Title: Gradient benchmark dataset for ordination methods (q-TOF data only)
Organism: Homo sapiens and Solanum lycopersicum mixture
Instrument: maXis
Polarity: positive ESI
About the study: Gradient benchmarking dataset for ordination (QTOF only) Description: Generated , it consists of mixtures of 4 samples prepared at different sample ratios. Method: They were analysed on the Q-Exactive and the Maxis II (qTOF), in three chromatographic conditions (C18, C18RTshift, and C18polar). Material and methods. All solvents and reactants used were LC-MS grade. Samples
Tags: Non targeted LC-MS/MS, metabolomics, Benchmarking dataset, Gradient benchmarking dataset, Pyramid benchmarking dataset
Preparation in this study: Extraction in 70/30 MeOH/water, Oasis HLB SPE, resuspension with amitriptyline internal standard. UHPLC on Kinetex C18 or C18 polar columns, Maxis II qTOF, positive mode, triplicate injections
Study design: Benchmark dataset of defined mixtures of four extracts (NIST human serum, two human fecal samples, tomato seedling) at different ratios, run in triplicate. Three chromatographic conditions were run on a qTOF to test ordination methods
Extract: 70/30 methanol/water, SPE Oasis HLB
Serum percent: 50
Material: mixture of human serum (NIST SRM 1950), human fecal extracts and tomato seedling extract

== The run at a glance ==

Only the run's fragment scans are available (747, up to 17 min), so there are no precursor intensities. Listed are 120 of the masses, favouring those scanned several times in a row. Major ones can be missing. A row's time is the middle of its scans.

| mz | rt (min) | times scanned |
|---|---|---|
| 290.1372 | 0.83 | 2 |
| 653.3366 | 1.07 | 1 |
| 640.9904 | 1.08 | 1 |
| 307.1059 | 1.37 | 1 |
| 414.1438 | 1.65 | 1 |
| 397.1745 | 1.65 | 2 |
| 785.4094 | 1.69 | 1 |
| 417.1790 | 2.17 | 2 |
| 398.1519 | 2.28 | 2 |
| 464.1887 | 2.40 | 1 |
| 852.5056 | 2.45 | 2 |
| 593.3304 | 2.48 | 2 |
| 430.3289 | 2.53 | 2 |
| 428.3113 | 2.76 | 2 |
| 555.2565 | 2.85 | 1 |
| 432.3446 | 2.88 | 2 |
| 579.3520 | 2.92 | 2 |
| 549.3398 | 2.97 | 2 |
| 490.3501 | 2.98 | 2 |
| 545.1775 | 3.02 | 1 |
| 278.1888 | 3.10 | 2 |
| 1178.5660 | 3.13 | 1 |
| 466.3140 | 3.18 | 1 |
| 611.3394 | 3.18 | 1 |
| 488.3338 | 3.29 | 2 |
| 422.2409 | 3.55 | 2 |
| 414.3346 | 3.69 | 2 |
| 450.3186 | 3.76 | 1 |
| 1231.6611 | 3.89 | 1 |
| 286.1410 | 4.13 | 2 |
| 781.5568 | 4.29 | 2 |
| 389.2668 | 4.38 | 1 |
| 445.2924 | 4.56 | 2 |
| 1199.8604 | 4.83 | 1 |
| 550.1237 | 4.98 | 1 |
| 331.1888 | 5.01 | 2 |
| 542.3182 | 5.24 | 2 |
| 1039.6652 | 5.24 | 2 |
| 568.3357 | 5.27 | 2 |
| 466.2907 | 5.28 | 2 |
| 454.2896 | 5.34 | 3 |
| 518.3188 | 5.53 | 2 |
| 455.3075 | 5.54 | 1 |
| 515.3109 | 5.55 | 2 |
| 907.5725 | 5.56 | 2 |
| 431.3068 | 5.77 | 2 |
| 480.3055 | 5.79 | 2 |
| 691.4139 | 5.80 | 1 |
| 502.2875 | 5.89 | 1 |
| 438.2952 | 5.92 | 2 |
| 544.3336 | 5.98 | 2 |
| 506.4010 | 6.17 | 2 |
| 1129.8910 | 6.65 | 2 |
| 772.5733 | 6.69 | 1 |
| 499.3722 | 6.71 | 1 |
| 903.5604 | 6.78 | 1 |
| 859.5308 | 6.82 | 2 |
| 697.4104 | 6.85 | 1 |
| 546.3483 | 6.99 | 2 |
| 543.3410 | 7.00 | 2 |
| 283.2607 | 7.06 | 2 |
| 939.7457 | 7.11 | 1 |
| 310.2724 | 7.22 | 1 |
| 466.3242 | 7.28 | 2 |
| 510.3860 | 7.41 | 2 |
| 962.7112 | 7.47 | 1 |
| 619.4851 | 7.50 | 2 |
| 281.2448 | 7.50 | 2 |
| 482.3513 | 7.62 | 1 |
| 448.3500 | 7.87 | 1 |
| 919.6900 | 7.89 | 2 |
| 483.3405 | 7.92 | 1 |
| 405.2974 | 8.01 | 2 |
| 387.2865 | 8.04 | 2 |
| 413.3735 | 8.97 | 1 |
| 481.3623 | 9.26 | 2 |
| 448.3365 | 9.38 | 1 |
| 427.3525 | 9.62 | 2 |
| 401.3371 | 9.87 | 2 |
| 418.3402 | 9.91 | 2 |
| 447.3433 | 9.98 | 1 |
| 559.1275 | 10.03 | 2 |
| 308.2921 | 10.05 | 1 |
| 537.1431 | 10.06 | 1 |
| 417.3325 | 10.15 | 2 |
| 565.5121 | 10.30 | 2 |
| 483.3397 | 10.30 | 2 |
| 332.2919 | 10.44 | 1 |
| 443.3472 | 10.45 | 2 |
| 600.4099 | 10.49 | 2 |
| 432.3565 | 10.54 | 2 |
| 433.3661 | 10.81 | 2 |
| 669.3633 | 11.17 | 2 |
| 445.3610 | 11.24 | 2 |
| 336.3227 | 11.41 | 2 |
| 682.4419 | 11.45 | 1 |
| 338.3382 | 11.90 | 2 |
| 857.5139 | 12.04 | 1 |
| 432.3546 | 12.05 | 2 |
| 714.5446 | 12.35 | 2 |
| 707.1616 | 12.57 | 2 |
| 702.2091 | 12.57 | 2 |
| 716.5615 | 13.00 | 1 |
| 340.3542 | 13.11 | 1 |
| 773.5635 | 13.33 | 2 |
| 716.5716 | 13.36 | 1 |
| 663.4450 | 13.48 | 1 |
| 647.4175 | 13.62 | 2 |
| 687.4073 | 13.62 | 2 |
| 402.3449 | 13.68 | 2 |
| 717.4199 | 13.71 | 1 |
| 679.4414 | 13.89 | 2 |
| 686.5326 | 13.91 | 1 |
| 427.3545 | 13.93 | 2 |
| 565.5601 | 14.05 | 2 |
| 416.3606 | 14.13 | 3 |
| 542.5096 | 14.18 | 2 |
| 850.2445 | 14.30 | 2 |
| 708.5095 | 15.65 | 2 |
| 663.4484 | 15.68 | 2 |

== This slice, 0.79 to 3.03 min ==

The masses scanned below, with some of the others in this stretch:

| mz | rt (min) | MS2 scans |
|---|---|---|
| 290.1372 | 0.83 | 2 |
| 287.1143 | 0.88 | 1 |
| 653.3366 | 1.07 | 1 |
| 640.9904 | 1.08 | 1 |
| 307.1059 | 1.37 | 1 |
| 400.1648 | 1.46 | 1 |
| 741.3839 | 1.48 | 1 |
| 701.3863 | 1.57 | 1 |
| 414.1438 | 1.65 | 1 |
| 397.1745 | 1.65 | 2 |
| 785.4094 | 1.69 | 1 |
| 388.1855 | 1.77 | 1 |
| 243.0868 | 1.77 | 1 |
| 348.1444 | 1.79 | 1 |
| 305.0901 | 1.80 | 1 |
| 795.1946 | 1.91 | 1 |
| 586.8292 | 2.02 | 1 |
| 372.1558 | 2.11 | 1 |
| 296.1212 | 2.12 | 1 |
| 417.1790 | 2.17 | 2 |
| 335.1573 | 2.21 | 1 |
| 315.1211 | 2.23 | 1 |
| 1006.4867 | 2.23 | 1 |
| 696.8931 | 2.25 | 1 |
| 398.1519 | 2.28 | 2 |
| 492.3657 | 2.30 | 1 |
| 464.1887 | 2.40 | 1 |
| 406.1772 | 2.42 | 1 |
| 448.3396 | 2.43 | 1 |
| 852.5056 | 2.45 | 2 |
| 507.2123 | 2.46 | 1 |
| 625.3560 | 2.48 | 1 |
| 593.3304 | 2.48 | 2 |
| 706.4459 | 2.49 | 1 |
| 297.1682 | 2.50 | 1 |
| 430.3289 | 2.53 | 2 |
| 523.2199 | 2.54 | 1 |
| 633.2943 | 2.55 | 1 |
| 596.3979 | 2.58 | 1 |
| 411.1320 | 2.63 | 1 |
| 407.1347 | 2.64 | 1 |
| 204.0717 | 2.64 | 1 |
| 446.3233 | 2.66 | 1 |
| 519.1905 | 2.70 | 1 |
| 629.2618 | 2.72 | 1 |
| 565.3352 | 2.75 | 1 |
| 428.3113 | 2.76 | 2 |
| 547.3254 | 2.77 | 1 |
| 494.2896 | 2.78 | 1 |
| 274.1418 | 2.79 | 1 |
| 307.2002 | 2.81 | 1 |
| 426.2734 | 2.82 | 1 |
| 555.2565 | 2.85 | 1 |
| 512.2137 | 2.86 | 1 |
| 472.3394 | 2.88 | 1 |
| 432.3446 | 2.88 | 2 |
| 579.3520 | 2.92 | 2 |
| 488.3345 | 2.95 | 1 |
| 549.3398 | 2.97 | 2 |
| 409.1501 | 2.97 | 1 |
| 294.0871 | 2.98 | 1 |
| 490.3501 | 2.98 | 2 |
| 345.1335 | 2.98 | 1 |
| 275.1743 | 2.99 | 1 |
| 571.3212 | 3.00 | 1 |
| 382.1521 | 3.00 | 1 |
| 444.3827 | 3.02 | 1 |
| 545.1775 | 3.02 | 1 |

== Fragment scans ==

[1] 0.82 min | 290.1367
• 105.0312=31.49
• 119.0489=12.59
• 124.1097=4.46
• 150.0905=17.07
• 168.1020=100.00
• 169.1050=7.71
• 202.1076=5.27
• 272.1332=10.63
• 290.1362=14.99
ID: Likely formula C16H19NO4 ([M+H]+, ion C16H20NO4+). A better scan would help confirm this.
Candidates for C16H19NO4 [M+H]+, with the chance of each: Benzoylecgonine, CN1C2CCC1C(C(=O)O)C(OC(=O)c1ccccc1)C2 (0.17) | Norcocaine, COC(=O)C1C2CCC(CC1OC(=O)c1ccccc1)N2 (0.06) | something else (0.77)
Peak formulas, by exact mass: 119.0489 = C8H7O+ (loss of C8H13NO3) | 150.0905 = C9H12NO+ (loss of C7H8O3) | 168.1020 = C9H14NO2+ (loss of C7H6O2) | 290.1362 = precursor

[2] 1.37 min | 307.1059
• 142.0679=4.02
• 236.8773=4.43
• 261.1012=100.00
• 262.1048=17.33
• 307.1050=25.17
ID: Likely formula C18H14N2O3 ([M+H]+, ion C18H15N2O3+). A better scan would help confirm this.
Peak formulas, by exact mass: 261.1012 = C17H13N2O+ (loss of CH2O2) | 307.1050 = precursor

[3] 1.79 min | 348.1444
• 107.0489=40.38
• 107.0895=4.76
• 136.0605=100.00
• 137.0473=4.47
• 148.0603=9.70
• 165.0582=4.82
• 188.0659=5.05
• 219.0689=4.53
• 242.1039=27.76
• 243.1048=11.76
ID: Likely formula C19H17N5O2 ([M+H]+, ion C19H18N5O2+).
Peak formulas, by exact mass: 107.0489 = C7H7O+ | 136.0605 = C5H6N5+ | 148.0603 = C6H6N5+ | 242.1039 = C14H14N2O2+•

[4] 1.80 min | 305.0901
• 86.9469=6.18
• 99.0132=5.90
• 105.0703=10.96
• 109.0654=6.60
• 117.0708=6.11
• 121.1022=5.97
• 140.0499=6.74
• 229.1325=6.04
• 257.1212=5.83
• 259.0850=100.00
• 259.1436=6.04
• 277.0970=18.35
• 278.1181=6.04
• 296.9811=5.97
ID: Ion formula probably C18H13N2O3+.
Peak formulas, by exact mass: 259.0850 = C17H11N2O+ (loss of CH2O2) | 277.0970 = C17H13N2O2+ (loss of CO)

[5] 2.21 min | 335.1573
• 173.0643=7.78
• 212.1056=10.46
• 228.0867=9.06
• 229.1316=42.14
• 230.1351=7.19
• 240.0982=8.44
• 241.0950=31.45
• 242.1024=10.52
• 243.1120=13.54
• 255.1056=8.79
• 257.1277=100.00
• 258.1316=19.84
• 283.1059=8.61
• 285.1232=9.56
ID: Likely formula C17H22N2O5 ([M+H]+, ion C17H23N2O5+).
Peak formulas, by exact mass: 212.1056 = C14H14NO+ (loss of C3H9NO4) | 228.0867 = C10H14NO5+ (loss of C7H9N) | 229.1316 = C14H17N2O+ (loss of C3H6O4) | 241.0950 = C14H13N2O2+ | 242.1024 = C11H16NO5+ (loss of C6H7N) | 243.1120 = C14H15N2O2+ (loss of C3H8O3) | 257.1277 = C15H17N2O2+ (loss of C2H6O3) | 283.1059 = C16H15N2O3+ | 285.1232 = C16H17N2O3+

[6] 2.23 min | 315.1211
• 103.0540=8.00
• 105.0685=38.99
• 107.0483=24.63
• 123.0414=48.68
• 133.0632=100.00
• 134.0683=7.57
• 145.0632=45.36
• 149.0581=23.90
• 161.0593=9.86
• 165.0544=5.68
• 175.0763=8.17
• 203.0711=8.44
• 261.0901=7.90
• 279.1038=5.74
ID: Ion formula C18H19O5+; adduct and structure open. A better scan would help confirm this. Much of the strong signal is not assigned to this ion.

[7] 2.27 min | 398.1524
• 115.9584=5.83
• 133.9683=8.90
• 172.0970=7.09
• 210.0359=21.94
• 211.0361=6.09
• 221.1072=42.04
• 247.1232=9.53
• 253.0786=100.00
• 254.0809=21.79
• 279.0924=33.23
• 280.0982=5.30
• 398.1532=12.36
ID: [M+H]+ of C21H23N3O3S, probably O=C(O)COCCN1CCN(C2=Nc3ccccc3Sc3ccccc32)CC1.
Candidates for C21H23N3O3S [M+H]+, with the chance of each: O=C(O)COCCN1CCN(C2=Nc3ccccc3Sc3ccccc32)CC1 (0.72) | something else (0.28)
Peak formulas, by exact mass: 172.0970 = C8H14NO3+ | 210.0359 = C13H8NS+ from *C1=Nc2ccccc2Sc2ccccc21 | 253.0786 = C15H13N2S+ (loss of C6H11NO3) | 279.0924 = C14H17NO3S+• | 398.1532 = precursor

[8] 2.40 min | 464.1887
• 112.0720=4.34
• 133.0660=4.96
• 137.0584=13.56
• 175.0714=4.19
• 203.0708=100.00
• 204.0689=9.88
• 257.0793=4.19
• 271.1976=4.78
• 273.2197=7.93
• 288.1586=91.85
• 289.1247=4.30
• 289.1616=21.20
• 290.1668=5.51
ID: Ion formula C23H30NO9+; adduct and structure open. A better scan would help confirm this.

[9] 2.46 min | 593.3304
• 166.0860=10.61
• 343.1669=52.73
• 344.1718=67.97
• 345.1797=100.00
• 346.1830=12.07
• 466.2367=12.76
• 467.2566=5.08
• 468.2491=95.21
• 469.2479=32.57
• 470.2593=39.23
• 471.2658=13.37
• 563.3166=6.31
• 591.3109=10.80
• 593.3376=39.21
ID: Likely formula C33H44N4O6 ([M+H]+, ion C33H45N4O6+). Class: Tetrapyrroles and derivatives.
Candidates for C33H44N4O6 [M+H]+, with the chance of each: CCC1=C(C)C(=O)NC1CC1=NC(=Cc2[nH]c(CC3NC(=O)C(CC)C3C)c(C)c2CCC(=O)O)C(CCC(=O)O)=C1C (in silico) (0.12) | CCC=C(C)C(Cc1[nH]c(C=C2N=C(CC3NC(=O)C(C)=C3CC)C(C)=C2CCC(=O)O)c(CCC(=O)O)c1C)NC=O (0.04) | something else (0.84)
Peak formulas, by exact mass: 166.0860 = C9H12NO2+ | 343.1669 = C24H23O2+ | 344.1718 = C19H24N2O4+• | 345.1797 = C19H25N2O4+ | 466.2367 = C31H32NO3+ | 469.2479 = C30H33N2O3+ | 593.3376 = precursor

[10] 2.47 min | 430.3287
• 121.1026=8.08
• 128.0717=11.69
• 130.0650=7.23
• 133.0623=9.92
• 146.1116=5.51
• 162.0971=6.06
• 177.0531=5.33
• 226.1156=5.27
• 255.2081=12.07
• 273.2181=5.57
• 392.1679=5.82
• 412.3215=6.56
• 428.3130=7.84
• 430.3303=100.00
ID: Ion formula C27H44NO3+; adduct and structure open.

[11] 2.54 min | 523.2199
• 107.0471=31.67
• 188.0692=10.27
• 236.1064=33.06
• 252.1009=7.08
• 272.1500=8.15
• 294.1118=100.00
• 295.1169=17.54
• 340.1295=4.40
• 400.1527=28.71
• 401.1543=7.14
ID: Ion formula probably C32H31N2O5+.
Peak formulas, by exact mass: 188.0692 = C11H10NO2+ | 236.1064 = C16H14NO+ | 252.1009 = C16H14NO2+ | 294.1118 = C18H16NO3+ | 400.1527 = C25H22NO4+ (loss of C7H9NO)

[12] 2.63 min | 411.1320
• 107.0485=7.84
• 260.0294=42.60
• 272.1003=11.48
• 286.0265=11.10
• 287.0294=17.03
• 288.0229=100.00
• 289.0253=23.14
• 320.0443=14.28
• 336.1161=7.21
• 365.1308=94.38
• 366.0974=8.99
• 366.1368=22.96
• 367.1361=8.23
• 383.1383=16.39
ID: Ion formula probably C22H20FN2O5+.

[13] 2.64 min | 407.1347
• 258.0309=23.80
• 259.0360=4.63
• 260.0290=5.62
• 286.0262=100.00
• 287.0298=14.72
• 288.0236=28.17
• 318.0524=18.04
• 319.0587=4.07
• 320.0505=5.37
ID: Ion formula C20H24ClN2O5+; adduct and structure open. Much of the strong signal is not assigned to this ion.

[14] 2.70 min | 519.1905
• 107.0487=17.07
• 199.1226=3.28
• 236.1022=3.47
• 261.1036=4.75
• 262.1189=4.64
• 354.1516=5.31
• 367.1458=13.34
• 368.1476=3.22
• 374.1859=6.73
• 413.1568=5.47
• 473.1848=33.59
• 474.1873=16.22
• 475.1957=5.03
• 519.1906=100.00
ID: Precursor loses CH2O2 to 473.1848. Low-mass fragments fit 107.0487 C7H7O+.

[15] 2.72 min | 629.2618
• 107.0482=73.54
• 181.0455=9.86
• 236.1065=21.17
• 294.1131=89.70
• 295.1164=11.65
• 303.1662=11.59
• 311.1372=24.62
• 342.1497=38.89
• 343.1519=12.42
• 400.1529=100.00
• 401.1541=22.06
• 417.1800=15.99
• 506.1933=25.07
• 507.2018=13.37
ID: Ion formula probably C39H37N2O6+.
Peak formulas, by exact mass: 107.0482 = C7H7O+ | 181.0455 = C4H9N2O6+ | 236.1065 = C16H14NO+ | 294.1131 = C21H14N2+• | 311.1372 = C18H19N2O3+ | 400.1529 = C25H22NO4+ | 417.1800 = C25H25N2O4+ | 506.1933 = C32H28NO5+ (loss of C7H9NO) | 507.2018 = C32H29NO5+•

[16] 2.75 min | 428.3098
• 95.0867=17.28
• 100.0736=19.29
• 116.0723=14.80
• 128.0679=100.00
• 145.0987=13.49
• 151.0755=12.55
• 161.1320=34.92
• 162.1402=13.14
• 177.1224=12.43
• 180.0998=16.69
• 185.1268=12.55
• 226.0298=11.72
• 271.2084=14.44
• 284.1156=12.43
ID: Low-mass fragments fit 161.1320 C12H17+, 151.0755 C9H11O2+.

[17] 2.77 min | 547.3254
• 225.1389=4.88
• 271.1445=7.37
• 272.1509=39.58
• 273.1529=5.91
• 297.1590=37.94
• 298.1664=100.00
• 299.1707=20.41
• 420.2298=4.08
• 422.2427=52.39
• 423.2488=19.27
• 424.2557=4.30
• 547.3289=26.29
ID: Ion formula probably C32H43N4O4+. A better scan would help confirm this.
Peak formulas, by exact mass: 272.1509 = C16H20N2O2+• | 297.1590 = C18H21N2O2+ | 298.1664 = C18H22N2O2+• | 420.2298 = C30H30NO+ | 422.2427 = C25H32N3O3+ (loss of C7H11NO) | 424.2557 = C25H34N3O3+ (loss of C7H9NO) | 547.3289 = precursor

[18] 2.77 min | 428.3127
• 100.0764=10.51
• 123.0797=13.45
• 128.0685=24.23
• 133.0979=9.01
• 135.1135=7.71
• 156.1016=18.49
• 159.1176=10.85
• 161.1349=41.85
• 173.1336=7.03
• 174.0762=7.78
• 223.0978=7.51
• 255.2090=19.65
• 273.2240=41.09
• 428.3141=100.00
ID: Ion formula probably C27H42NO3+.

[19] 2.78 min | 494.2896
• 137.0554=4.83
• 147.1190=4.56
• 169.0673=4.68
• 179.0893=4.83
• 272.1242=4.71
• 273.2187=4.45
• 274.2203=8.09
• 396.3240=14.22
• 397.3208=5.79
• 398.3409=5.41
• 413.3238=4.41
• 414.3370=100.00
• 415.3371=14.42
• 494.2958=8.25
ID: Likely formula C27H43NO5S ([M+H]+, ion C27H44NO5S+).
Peak formulas, by exact mass: 147.1190 = C8H19S+ | 169.0673 = C9H13OS+ | 273.2187 = C19H29O+ | 396.3240 = C27H42NO+ (loss of H2O4S) | 398.3409 = C27H44NO+ (loss of O4S) | 414.3370 = C27H44NO2+ (loss of SO3) | 494.2958 = precursor

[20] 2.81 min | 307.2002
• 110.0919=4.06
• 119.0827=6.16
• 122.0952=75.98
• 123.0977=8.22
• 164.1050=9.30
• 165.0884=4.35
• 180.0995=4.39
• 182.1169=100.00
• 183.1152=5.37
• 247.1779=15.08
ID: Low-mass fragments fit 122.0952 C8H12N+. Tentative formulas, best first: C17H27N2O3+ 0.30.

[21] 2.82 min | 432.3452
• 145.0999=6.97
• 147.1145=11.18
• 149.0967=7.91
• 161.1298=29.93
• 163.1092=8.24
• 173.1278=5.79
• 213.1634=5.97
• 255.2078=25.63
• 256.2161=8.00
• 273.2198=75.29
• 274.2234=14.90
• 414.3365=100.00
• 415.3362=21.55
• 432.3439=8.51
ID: Likely formula C27H45NO3 ([M+H]+, ion C27H46NO3+). Class: Steroids and steroid derivatives. A better scan would help confirm this.
Candidates for C27H45NO3 [M+H]+, with the chance of each: CC1CNC2(OC3CC4C5CCC6CC(O)CCC6(C)C5CCC4(C)C3C2C)C(O)C1 (0.16) | Peimine, CC1CCC2N(C1)CC1C3CC4C(CC(O)C5CC(O)CCC54C)C3CCC1C2(C)O (0.08) | CC1CNC2C(C)C3C(CC4C5CCC6CC(O)CCC6(C)C5CCC43C)OC2(O)C1 (0.08) | CC1CNC2(CC1O)OC1CC3C4CCC5CC(O)CCC5(C)C4CCC3(C)C1C2C (0.04) | something else (0.64)
Peak formulas, by exact mass: 145.0999 = C11H13+ | 213.1634 = C16H21+ | 273.2198 = C19H29O+ (loss of C8H17NO2) | 414.3365 = C27H44NO2+ (loss of H2O) | 432.3439 = precursor

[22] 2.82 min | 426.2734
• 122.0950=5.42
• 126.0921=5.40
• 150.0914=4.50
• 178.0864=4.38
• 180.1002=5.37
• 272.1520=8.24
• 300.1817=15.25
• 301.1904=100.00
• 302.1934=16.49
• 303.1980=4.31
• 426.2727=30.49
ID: Ion formula probably C25H36N3O3+.
Peak formulas, by exact mass: 122.0950 = C8H12N+ | 150.0914 = C9H12NO+ | 178.0864 = C10H12NO2+ | 180.1002 = C10H14NO2+ | 300.1817 = C18H24N2O2+• | 301.1904 = C18H25N2O2+ (loss of C7H11NO) | 426.2727 = precursor

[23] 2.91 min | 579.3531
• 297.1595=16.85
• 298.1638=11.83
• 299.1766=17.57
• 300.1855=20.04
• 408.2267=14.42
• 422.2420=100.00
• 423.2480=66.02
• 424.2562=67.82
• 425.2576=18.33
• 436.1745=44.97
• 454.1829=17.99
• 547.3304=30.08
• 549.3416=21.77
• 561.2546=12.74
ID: Ion formula probably C33H47N4O5+.
Peak formulas, by exact mass: 297.1595 = C18H21N2O2+ | 298.1638 = C15H24NO5+ | 299.1766 = C23H23+ | 300.1855 = C23H24+• | 408.2267 = C24H30N3O3+ (loss of C9H17NO2) | 422.2420 = C25H32N3O3+ (loss of C8H15NO2) | 423.2480 = C25H33N3O3+• | 424.2562 = C25H34N3O3+ (loss of C8H13NO2) | 549.3416 = C32H45N4O4+ (loss of CH2O)

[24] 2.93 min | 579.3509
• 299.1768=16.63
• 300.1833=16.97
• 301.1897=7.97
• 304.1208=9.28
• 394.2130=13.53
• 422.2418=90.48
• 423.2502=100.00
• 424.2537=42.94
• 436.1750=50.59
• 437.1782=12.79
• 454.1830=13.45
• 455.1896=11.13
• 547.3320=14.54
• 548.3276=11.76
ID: Ion formula probably C33H47N4O5+.
Peak formulas, by exact mass: 299.1768 = C23H23+ | 300.1833 = C18H24N2O2+• | 301.1897 = C18H25N2O2+ | 394.2130 = C25H30O4+• | 422.2418 = C25H32N3O3+ (loss of C8H15NO2) | 423.2502 = C27H35O4+ (loss of C6H12N4O)

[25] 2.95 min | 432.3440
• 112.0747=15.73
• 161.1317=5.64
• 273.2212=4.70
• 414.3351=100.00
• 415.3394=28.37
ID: [M+H]+ of C27H45NO3; a weak lead is CC1CNC2C(C)C3C(CC4C5CCC6CC(O)CCC6(C)C5CCC43C)OC2(O)C1 or something close to it.
Candidates for C27H45NO3 [M+H]+, with the chance of each: CC1CNC2C(C)C3C(CC4C5CCC6CC(O)CCC6(C)C5CCC43C)OC2(O)C1 (0.19) | CC1CNC2(CC1O)OC1CC3C4CCC5CC(O)CCC5(C)C4CCC3(C)C1C2C (0.06) | Peimine, CC1CCC2N(C1)CC1C3CC4C(CC(O)C5CC(O)CCC54C)C3CCC1C2(C)O (0.03) | something else (0.72)
Peak formulas, by exact mass: 112.0747 = C6H10NO+ | 161.1317 = C12H17+ | 273.2212 = C19H29O+ (loss of C8H17NO2) | 414.3351 = C27H44NO2+ (loss of H2O)

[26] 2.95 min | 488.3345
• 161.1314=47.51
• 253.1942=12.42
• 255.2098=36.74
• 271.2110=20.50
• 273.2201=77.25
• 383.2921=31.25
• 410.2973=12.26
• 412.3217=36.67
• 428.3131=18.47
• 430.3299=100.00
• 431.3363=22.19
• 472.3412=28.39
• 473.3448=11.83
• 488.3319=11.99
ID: [M+H]+ of C29H45NO5; a weak lead is CC(=O)OC1CCC2(C)C(CCC3C2CCC2(C)C3CC3OC4(OCC(C)CC4=NO)C(C)C32)C1 or something close to it.
Candidates for C29H45NO5 [M+H]+, with the chance of each: CC(=O)OC1CCC2(C)C(CCC3C2CCC2(C)C3CC3OC4(OCC(C)CC4=NO)C(C)C32)C1 (0.29) | CC(=O)OC1CCC2(C)C(CCC3C2CCC2(C)C3CC3OC4(CC(C)CO4)C(=NO)C(C)C32)C1 (0.05) | something else (0.66)
Peak formulas, by exact mass: 161.1314 = C12H17+ | 253.1942 = C19H25+ | 255.2098 = C19H27+ | 273.2201 = C19H29O+ | 383.2921 = C26H39O2+ (loss of C3H7NO3) | 428.3131 = C27H42NO3+ (loss of C2H4O2) | 430.3299 = C27H44NO3+ (loss of C2H2O2) | 431.3363 = C27H45NO3+• | 488.3319 = precursor

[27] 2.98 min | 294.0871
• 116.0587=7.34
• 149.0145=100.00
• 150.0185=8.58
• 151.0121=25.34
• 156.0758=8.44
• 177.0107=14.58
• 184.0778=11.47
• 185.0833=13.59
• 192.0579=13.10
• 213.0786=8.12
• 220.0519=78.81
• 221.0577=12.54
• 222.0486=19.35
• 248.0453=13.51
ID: Precursor loses C2H6O to 248.0453. Low-mass fragments fit 156.0758 C6H10N3O2+.

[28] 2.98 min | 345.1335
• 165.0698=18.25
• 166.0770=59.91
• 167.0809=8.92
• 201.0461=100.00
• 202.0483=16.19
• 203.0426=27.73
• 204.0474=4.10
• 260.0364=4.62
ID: [M+H]+ of C19H21ClN2O2; a weak lead is De(carboxymethoxy) cetirizine acetic acid, O=C(O)CN1CCN(C(c2ccccc2)c2ccc(Cl)cc2)CC1 or something close to it.
Candidates for C19H21ClN2O2 [M+H]+, with the chance of each: De(carboxymethoxy) cetirizine acetic acid, O=C(O)CN1CCN(C(c2ccccc2)c2ccc(Cl)cc2)CC1 (0.46) | something else (0.54)
Peak formulas, by exact mass: 165.0698 = C13H9+ (loss of C6H13ClN2O2) | 166.0770 = C13H10+• | 201.0461 = C13H10Cl+ (loss of C6H12N2O2)

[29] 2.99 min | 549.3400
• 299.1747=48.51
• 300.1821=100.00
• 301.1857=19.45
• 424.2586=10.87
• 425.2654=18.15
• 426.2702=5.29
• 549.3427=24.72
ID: Likely formula C32H44N4O4 ([M+H]+, ion C32H45N4O4+). A better scan would help confirm this.
Peak formulas, by exact mass: 299.1747 = C18H23N2O2+ | 300.1821 = C18H24N2O2+• | 424.2586 = C25H34N3O3+ (loss of C7H11NO) | 549.3427 = precursor

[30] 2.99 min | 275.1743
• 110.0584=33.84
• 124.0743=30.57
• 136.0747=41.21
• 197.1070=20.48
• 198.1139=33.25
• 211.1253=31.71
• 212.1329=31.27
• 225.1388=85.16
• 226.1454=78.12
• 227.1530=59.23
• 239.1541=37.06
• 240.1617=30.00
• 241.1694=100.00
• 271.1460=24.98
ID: Reads as calcium adduct ion (CaC13H28N2Na+).

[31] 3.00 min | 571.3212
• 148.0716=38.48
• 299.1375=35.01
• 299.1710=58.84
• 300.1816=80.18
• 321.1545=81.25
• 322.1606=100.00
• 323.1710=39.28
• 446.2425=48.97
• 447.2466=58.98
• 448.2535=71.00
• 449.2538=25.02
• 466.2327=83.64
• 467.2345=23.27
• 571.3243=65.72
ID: Comes out with scan 29, and the two masses fit one molecule, C32H44N4O4, as [M+H]+ there and [M+Na]+ here. The ion is then C32H44N4NaO4+.
Peak formulas, by exact mass: 148.0716 = C4H10N3O3+ | 299.1375 = C17H19N2O3+ | 300.1816 = C18H24N2O2+• | 448.2535 = C25H35N3NaO3+ (loss of C7H9NO) | 466.2327 = C29H33NNaO3+ (loss of C3H11N3O) | 571.3243 = precursor

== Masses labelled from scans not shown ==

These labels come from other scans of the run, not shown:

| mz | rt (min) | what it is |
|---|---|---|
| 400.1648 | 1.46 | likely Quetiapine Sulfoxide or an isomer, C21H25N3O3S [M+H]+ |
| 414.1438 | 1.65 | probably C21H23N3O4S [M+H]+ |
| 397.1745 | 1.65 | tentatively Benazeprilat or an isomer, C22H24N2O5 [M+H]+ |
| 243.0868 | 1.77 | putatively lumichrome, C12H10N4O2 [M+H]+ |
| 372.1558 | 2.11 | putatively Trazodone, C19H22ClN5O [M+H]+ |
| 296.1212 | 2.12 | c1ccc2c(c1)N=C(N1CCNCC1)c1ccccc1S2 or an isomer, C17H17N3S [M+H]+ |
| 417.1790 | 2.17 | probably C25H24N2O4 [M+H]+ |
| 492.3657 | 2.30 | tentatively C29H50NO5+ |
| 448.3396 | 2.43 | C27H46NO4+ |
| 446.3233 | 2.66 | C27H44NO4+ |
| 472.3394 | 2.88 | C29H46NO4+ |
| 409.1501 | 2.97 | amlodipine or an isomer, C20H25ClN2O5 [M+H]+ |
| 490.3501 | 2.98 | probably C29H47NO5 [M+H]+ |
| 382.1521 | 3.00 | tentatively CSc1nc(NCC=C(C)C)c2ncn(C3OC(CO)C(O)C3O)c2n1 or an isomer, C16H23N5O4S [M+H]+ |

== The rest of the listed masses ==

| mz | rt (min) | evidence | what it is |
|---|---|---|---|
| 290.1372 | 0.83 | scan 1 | probably C16H19NO4 [M+H]+ |
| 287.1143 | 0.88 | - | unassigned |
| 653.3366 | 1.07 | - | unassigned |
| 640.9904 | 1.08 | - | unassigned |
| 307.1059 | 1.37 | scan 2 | probably C18H14N2O3 [M+H]+ |
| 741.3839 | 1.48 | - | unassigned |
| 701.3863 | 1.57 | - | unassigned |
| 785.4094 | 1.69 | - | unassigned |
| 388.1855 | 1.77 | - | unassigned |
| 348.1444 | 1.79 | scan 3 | probably C19H17N5O2 [M+H]+ |
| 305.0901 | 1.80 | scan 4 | tentatively C18H13N2O3+ |
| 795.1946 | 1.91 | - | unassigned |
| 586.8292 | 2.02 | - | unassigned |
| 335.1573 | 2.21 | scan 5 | probably C17H22N2O5 [M+H]+ |
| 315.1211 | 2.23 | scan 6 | probably C18H19O5+ (the spectrum may be mixed) |
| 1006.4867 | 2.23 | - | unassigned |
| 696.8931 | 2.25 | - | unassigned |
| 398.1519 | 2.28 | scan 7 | likely O=C(O)COCCN1CCN(C2=Nc3ccccc3Sc3ccccc32)CC1, C21H23N3O3S [M+H]+ |
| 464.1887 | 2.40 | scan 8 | probably C23H30NO9+ |
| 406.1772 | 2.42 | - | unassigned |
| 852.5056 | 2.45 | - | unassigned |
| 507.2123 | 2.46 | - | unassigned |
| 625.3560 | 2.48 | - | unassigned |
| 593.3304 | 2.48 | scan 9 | probably C33H44N4O6 [M+H]+ |
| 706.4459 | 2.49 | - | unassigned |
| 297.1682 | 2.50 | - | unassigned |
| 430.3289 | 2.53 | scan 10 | probably C27H44NO3+ |
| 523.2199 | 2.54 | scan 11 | tentatively C32H31N2O5+ |
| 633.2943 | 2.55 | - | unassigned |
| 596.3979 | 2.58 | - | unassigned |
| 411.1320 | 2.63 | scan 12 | tentatively C22H20FN2O5+ |
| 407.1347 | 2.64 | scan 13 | probably C20H24ClN2O5+ (the spectrum may be mixed) |
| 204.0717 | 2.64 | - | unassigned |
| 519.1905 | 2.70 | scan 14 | unassigned |
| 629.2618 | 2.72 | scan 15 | tentatively C39H37N2O6+ |
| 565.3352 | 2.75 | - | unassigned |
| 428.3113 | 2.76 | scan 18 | tentatively C27H42NO3+ |
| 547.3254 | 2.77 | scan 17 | tentatively C32H43N4O4+ |
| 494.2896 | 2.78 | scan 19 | probably C27H43NO5S [M+H]+ |
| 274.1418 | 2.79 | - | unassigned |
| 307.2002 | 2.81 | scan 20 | unassigned |
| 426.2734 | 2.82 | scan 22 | tentatively C25H36N3O3+ |
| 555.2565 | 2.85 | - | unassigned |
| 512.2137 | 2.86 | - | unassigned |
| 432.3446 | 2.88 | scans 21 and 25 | tentatively CC1CNC2C(C)C3C(CC4C5CCC6CC(O)CCC6(C)C5CCC43C)OC2(O)C1 or an isomer, C27H45NO3 [M+H]+ |
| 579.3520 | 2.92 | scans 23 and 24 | tentatively C33H47N4O5+ |
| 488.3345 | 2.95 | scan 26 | tentatively CC(=O)OC1CCC2(C)C(CCC3C2CCC2(C)C3CC3OC4(OCC(C)CC4=NO)C(C)C32)C1 or an isomer, C29H45NO5 [M+H]+ |
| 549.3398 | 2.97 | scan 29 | probably C32H44N4O4 [M+H]+ |
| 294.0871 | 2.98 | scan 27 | unassigned |
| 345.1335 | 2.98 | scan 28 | tentatively De(carboxymethoxy) cetirizine acetic acid or an isomer, C19H21ClN2O2 [M+H]+ |
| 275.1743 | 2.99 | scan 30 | probably a calcium adduct ion |
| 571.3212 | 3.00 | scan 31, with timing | probably [M+Na]+ of the molecule that gives 549.3398 (C32H44N4O4) |
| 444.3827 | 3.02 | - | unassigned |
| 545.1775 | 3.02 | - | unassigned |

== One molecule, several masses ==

- At 2.97 min, 2 masses probably come from one molecule, C32H44N4O4: 549.3398 [M+H]+ and 571.3212 [M+Na]+.